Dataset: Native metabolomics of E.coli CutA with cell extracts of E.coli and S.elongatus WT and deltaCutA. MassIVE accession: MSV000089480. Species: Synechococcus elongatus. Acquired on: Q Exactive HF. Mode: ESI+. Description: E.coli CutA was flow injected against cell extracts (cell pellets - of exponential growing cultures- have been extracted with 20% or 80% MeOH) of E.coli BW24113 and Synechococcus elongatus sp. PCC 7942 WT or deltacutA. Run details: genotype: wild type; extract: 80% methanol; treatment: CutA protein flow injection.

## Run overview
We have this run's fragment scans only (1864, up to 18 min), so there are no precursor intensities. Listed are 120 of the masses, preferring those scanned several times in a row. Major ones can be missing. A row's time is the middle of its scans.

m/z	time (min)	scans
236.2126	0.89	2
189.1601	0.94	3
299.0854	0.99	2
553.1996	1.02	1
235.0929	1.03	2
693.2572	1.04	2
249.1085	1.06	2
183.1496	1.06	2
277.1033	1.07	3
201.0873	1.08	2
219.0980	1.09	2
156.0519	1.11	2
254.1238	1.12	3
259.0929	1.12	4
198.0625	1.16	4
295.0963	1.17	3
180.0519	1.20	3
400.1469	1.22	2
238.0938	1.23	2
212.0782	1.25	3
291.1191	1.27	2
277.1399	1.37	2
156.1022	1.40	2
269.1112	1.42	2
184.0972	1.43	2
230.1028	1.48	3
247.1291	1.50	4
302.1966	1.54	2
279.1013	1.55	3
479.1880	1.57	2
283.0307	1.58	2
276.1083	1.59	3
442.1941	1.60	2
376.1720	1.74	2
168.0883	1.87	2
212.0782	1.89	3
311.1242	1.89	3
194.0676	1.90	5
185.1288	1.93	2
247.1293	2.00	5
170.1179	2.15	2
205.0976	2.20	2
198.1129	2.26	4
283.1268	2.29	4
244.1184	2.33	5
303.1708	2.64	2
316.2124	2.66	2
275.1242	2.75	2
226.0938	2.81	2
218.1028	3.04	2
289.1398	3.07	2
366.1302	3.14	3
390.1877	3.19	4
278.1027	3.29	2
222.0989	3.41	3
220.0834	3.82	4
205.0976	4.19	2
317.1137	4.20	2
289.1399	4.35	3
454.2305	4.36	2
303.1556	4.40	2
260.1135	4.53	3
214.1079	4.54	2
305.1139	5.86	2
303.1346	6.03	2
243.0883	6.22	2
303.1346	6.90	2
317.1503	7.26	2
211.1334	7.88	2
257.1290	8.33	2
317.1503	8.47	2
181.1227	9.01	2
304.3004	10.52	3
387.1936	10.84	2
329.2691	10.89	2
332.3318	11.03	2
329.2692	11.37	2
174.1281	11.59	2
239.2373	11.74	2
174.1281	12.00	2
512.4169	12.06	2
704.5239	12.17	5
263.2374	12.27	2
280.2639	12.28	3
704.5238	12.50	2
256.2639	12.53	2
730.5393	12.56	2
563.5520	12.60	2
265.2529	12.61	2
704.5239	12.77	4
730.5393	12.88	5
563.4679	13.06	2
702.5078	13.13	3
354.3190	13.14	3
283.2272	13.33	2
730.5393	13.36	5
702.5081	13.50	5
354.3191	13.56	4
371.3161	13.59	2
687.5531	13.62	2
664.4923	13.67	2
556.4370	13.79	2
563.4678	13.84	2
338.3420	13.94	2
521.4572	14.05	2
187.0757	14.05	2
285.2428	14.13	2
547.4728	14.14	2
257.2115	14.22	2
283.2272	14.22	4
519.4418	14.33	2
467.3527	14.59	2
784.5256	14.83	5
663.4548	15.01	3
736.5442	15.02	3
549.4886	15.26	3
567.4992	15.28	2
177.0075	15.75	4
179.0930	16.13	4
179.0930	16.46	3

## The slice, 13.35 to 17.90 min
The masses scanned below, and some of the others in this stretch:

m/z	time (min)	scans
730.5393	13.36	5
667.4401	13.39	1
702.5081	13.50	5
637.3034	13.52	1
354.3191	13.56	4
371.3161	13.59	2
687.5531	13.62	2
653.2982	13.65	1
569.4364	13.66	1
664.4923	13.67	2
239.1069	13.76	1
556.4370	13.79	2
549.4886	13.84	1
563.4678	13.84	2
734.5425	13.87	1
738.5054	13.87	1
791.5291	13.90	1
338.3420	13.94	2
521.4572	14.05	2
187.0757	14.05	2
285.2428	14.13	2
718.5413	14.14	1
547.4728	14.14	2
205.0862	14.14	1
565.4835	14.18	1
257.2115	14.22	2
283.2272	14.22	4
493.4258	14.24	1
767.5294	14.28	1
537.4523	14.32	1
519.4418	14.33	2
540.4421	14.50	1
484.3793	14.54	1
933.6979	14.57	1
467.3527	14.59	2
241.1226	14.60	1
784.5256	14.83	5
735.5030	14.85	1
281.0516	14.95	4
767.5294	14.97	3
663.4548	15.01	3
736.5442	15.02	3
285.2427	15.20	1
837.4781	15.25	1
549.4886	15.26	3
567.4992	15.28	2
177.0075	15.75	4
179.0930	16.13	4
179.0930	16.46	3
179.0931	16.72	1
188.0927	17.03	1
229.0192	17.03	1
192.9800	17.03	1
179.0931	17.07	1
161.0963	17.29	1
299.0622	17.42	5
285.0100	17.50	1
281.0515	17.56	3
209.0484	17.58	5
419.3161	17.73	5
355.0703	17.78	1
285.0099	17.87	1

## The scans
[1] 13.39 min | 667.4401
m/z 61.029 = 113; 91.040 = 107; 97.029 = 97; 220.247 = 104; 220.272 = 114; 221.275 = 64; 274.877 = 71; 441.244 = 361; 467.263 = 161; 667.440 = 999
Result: Fragments with one fitting formula: 97.029 C5H5O2+. Formula: undetermined. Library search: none.

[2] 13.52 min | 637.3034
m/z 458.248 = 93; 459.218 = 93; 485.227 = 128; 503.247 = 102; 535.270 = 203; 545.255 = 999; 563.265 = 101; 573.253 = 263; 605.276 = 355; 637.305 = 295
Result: Likely formula C37H40N4O6 ([M+H]+, ion C37H41N4O6+). Estimated probability 0.97. Likely class: Tetrapyrroles and derivatives.
Chance of each structure for C37H40N4O6 [M+H]+:
  26% C=Cc1c(C)c2cc3nc(c(CC(=O)OC)c4nc(cc5[nH]c(cc1[nH]2)c(C)c5CC)C(C)=C4C(=O)OC)C(=CCC(=O)OC)C3C
  3% C=Cc1c(C)c2cc3nc(c(CCC(=O)OC)c4nc(cc5[nH]c(cc1[nH]2)c(C)c5CC)C(C)=C4C(=O)OC)C(CCC(=O)O)=C3C
  71% something else
Peak assignments:
  637.305 C37H41N4O6+ (precursor)
  545.255 C34H33N4O3+ loss of C3H8O3
  535.270 C30H37N3O6+•
  503.247 C32H31N4O2+
  459.218 C29H31O5+

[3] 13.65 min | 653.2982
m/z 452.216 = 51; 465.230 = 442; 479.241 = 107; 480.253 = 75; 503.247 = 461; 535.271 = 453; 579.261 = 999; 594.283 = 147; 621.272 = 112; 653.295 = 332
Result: Likely formula C37H40N4O7 ([M+H]+, ion C37H41N4O7+). Estimated probability 0.95. Likely class: Tetrapyrroles and derivatives.
Chance of each structure for C37H40N4O7 [M+H]+:
  30% C=Cc1c(C)c2cc3nc(c4c5nc(cc6[nH]c(cc1[nH]2)c(C)c6CC)C(C)=C5C(=O)OC4(OC)C(=O)OC)C(CCC(=O)OC)C3C
  24% C=Cc1c2[nH]c(c1C)C=C1N=C(C(=C(O)C(=O)OC)C3=NC(=CC4=NC(=C2)C(C)=C4CC)C(C)=C3C(=O)OC)C(CCC(=O)OC)C1C
  3% CCC1=C(C=O)c2cc3[nH]c(cc4nc(c5c6[nH]c(cc1n2)c(C)c6C(=O)C5(OC)C(=O)OC)C(CCC(=O)OC)C4C)c(C)c3CC (in silico)
  43% something else
Peak assignments:
  653.295 C37H41N4O7+ (precursor)
  621.272 C36H37N4O6+ loss of CH4O
  579.261 C34H35N4O5+ loss of C3H6O2
  503.247 C32H31N4O2+

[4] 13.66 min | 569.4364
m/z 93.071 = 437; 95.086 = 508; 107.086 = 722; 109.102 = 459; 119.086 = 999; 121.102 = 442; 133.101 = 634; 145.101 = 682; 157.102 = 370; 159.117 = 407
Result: C40H56O2, [M+H]+: Zeaxanthin or an isomer (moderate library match). CC(C=CC=C(C)C=CC1=C(C)CC(O)CC1(C)C)=CC=CC=C(C)C=CC=C(C)C=CC1=C(C)CC(O)CC1(C)C. (Prenol lipids).
Peak assignments:
  159.117 C12H15+
  157.102 C12H13+
  145.101 C11H13+
  133.101 C10H13+
  121.102 C9H13+
  119.086 C9H11+
  109.102 C8H13+
  107.086 C8H11+
  95.086 C7H11+
  93.071 C7H9+

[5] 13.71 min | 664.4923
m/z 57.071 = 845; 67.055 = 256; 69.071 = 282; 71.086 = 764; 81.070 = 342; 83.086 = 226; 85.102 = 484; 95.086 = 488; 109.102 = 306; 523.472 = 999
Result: [M+H]+ of PE 30:0, C35H70NO8P (rule-based lipid annotation).
Peak assignments:
  109.102 C8H13+
  95.086 C7H11+
  85.102 C6H13+
  83.086 C6H11+
  81.070 C6H9+
  71.086 C5H11+
  69.071 C5H9+
  67.055 C5H7+
  57.071 C4H9+

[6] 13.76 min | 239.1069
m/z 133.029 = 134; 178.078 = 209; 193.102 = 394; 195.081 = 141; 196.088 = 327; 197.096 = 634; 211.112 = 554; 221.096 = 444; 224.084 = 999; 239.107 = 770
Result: The ion is C16H15O2+. Estimated probability 1.00.
Peak assignments:
  239.107 C16H15O2+ (precursor)
  224.084 C15H12O2+•
  221.096 C16H13O+ loss of H2O
  211.112 C15H15O+ loss of CO
  197.096 C14H13O+ loss of C2H2O
  196.088 C14H12O+•
  195.081 C14H11O+ loss of C2H4O
  193.102 C15H13+ loss of CH2O2
  178.078 C14H10+•
  133.029 C8H5O2+

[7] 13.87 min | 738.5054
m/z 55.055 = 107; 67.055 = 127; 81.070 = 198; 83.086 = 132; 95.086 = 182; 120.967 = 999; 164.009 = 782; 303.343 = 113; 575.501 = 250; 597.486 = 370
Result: The ion is C39H74NNaO8P+. Estimated probability 0.97. Likely class: Glycerophospholipids.
Peak assignments:
  597.486 C37H66NaO4+
  164.009 C2H8NNaO4P+
  95.086 C7H11+
  83.086 C6H11+
  81.070 C6H9+
  67.055 C5H7+
  55.055 C4H7+

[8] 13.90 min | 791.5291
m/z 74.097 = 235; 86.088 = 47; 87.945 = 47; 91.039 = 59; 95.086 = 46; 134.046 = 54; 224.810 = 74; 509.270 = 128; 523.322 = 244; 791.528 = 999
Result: Fragments with one fitting formula: 95.086 C7H11+, 91.039 C3H7O3+, 74.097 C4H12N+. Formula: undetermined. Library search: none.

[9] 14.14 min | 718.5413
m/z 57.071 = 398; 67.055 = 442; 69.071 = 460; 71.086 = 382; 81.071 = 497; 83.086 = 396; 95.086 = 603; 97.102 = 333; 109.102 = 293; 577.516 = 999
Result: The ion is C39H77NO8P+. Estimated probability 1.00. Likely class: Glycerophospholipids.
Peak assignments:
  109.102 C8H13+
  97.102 C7H13+
  95.086 C7H11+
  83.086 C6H11+
  81.071 C6H9+
  71.086 C5H11+
  69.071 C5H9+
  67.055 C5H7+
  57.071 C4H9+

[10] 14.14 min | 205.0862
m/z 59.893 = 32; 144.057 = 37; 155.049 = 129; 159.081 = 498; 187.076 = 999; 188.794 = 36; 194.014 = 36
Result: Likely formula C12H12O3 ([M+H]+, ion C12H13O3+). Estimated probability 0.83.
Chance of each structure for C12H12O3 [M+H]+:
  7% 3-butylidene-7-hydroxyphthalide, CCCC=C1OC(=O)c2c(O)cccc21
  5% 3-butylidene-4-hydroxy-2-benzofuran-1-one, CCCC=C1OC(=O)c2cccc(O)c21
  88% something else
Peak assignments:
  187.076 C12H11O2+ loss of H2O
  159.081 C11H11O+ loss of CH2O2
  155.049 C11H7O+

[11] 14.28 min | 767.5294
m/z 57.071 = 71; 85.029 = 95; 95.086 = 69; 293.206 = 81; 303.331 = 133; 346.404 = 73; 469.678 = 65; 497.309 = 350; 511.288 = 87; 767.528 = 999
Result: Fragments with one fitting formula: 95.086 C7H11+, 85.029 C4H5O2+. Formula: undetermined. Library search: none.

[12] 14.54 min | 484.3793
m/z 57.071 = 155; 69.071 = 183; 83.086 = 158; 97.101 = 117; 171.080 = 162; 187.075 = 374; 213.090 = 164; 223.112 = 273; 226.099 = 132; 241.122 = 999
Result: Likely formula C31H46O3 ([M+NH4]+, ion C31H50NO3+). Estimated probability 0.86. Likely class: Prenol lipids.
Chance of each structure for C31H46O3 [M+NH4]+:
  11% omega-hydroxyphylloquinone, CC(=CCC1=C(C)C(=O)c2ccccc2C1=O)CCCC(C)CCCC(C)CCCC(C)CO
  11% Phytonadione epoxide, (E,2S,3R)-, CC(=CCC12OC1(C)C(=O)c1ccccc1C2=O)CCCC(C)CCCC(C)CCCC(C)C
  4% CC(=CCC1=C(C)C(=O)c2ccccc2C1=O)CC(O)CC(C)CCCC(C)CCCC(C)C
  3% CC1=C(CC2OC2(C)CCCC(C)CCCC(C)CCCC(C)C)C(=O)c2ccccc2C1=O
  71% something else
Peak assignments:
  241.122 C16H17O2+
  226.099 C15H14O2+•
  223.112 C16H15O+
  187.075 C12H11O2+
  171.080 C12H11O+
  97.101 C7H13+
  83.086 C6H11+
  69.071 C5H9+
  57.071 C4H9+

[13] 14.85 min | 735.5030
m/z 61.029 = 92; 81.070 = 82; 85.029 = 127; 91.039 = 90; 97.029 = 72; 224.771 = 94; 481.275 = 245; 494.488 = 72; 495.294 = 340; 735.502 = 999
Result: Fragments with one fitting formula: 97.029 C5H5O2+, 91.039 C3H7O3+, 85.029 C4H5O2+, 81.070 C6H9+, 61.029 C2H5O2+. Formula: undetermined. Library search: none.

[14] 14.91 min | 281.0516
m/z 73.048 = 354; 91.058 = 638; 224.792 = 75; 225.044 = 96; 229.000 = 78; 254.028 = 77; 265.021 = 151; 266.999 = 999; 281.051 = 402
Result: Likely siloxane background ion. Estimated probability 0.95.

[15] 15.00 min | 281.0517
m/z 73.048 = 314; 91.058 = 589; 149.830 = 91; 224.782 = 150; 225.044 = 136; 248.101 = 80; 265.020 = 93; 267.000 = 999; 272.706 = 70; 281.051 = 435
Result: Likely siloxane background ion. Estimated probability 0.95.

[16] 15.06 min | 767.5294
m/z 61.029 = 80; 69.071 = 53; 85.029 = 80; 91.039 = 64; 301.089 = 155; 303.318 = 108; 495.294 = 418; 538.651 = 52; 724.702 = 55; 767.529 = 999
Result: Fragments with one fitting formula: 91.039 C3H7O3+. Formula: undetermined. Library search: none.

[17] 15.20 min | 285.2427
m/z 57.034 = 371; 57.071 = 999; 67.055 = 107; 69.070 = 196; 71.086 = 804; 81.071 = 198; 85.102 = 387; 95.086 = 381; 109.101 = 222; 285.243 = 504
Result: Likely formula C17H34O4 ([M+H-H2O]+, ion C17H33O3+). Estimated probability 0.86. Likely class: Glycerolipids.
Peak assignments:
  285.243 C17H33O3+ (precursor)
  109.101 C8H13+
  95.086 C7H11+
  85.102 C6H13+
  81.071 C6H9+
  71.086 C5H11+
  69.070 C5H9+
  67.055 C5H7+
  57.071 C4H9+
  57.034 C3H5O+

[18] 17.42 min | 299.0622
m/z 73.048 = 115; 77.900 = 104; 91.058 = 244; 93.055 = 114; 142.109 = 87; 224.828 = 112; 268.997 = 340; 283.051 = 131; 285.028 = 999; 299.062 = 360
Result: Fragments with one fitting formula: 93.055 C3H9O3+. Formula: undetermined. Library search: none.

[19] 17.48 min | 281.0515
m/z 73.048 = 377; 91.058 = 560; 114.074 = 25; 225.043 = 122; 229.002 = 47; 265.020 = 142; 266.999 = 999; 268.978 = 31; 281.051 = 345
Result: Likely siloxane background ion. Estimated probability 0.95.

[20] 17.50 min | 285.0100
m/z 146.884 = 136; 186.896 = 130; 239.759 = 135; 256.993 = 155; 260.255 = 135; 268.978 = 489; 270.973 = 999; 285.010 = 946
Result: Likely inorganic or metal-containing ion. Estimated probability 0.65.

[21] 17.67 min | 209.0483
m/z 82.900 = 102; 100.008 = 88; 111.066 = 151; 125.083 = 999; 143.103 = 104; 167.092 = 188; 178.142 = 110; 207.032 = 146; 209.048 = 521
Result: Likely siloxane background ion. A better scan would help confirm this. Estimated probability 0.93.

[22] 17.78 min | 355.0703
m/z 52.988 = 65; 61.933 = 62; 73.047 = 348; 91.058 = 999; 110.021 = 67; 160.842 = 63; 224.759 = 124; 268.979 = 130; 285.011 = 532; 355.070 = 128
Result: Likely siloxane background ion. Estimated probability 0.95.

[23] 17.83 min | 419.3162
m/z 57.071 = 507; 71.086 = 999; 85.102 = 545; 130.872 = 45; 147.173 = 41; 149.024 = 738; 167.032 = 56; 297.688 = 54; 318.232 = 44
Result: Candidate ion formulas, none certain: C26H43O4+, score 0.85. If right, neutral C26H42O4, [M+H]+. Under C26H43O4+: peaks explained: 149.024 C8H5O3+, 85.102 C6H13+, 71.086 C5H11+, 57.071 C4H9+. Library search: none.

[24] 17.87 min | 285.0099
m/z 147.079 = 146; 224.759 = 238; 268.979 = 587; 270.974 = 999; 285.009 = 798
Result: Likely inorganic or metal-containing ion. A better scan would help confirm this. Estimated probability 0.78.

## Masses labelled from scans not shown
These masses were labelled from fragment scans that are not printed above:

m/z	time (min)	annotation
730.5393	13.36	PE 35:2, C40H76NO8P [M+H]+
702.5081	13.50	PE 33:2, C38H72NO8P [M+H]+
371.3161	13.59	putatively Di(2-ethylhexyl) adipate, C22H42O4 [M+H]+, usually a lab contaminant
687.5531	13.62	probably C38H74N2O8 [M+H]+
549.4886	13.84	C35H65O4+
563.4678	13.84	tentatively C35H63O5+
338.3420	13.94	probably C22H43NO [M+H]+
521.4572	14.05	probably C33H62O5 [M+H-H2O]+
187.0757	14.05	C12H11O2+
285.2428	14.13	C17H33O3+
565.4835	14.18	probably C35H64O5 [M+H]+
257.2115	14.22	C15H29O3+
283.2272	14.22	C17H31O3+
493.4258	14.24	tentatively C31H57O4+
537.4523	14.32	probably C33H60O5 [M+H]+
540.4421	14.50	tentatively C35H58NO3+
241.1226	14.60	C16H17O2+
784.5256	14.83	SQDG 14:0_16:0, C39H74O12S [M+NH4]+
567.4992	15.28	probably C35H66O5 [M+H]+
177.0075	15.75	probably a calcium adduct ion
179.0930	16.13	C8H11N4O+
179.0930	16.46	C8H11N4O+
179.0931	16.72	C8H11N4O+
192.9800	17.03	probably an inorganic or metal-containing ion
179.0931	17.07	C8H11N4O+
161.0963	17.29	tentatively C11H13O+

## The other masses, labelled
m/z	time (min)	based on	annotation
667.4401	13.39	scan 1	unknown
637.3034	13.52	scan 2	probably C37H40N4O6 [M+H]+
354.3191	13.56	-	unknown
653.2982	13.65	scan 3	probably C37H40N4O7 [M+H]+
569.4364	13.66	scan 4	tentatively Zeaxanthin or an isomer, C40H56O2 [M+H]+
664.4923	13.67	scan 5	PE 30:0, C35H70NO8P [M+H]+
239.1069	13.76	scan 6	C16H15O2+
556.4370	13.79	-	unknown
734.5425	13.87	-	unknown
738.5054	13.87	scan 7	C39H74NNaO8P+
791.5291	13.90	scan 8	unknown
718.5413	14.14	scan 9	C39H77NO8P+
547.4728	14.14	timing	probably [M+H-H2O]+ of the molecule that gives 565.4835 (C35H64O5)
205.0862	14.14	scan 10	probably C12H12O3 [M+H]+
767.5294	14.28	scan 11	unknown
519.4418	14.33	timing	probably [M+H-H2O]+ of the molecule that gives 537.4523 (C33H60O5)
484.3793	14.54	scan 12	probably C31H46O3 [M+NH4]+
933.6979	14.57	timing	probably [2M+H]+ of the molecule that gives 484.3793 (C31H46O3)
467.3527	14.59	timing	probably [M+H]+ of the molecule that gives 484.3793 (C31H46O3)
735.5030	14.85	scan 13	unknown
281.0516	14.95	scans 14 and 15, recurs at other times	probably a siloxane background ion (perhaps background, or a peak's tail)
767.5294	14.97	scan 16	unknown
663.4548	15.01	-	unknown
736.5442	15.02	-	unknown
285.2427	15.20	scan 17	probably C17H34O4 [M+H-H2O]+
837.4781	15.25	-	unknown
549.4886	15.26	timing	probably [M+H-H2O]+ of the molecule that gives 567.4992 (C35H66O5)
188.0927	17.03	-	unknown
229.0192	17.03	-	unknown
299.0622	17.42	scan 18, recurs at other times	unknown (perhaps background, or a peak's tail)
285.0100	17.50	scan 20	probably an inorganic or metal-containing ion
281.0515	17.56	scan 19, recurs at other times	probably a siloxane background ion (perhaps background, or a peak's tail)
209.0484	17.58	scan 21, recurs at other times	probably a siloxane background ion (perhaps background, or a peak's tail)
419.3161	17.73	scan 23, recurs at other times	unknown (perhaps background, or a peak's tail)
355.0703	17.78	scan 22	probably a siloxane background ion
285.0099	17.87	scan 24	probably an inorganic or metal-containing ion

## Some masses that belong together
- At 14.18 min, 2 masses probably come from one molecule, C35H64O5: 565.4835 [M+H]+ and 547.4728 [M+H-H2O]+.
- At 14.32 min, 2 masses probably come from one molecule, C33H60O5: 537.4523 [M+H]+ and 519.4418 [M+H-H2O]+.
- At 14.54 min, 3 masses probably come from one molecule, C31H46O3: 484.3793 [M+NH4]+, 467.3527 [M+H]+ and 933.6979 [2M+H]+.
- At 15.28 min, 2 masses probably come from one molecule, C35H66O5: 567.4992 [M+H]+ and 549.4886 [M+H-H2O]+.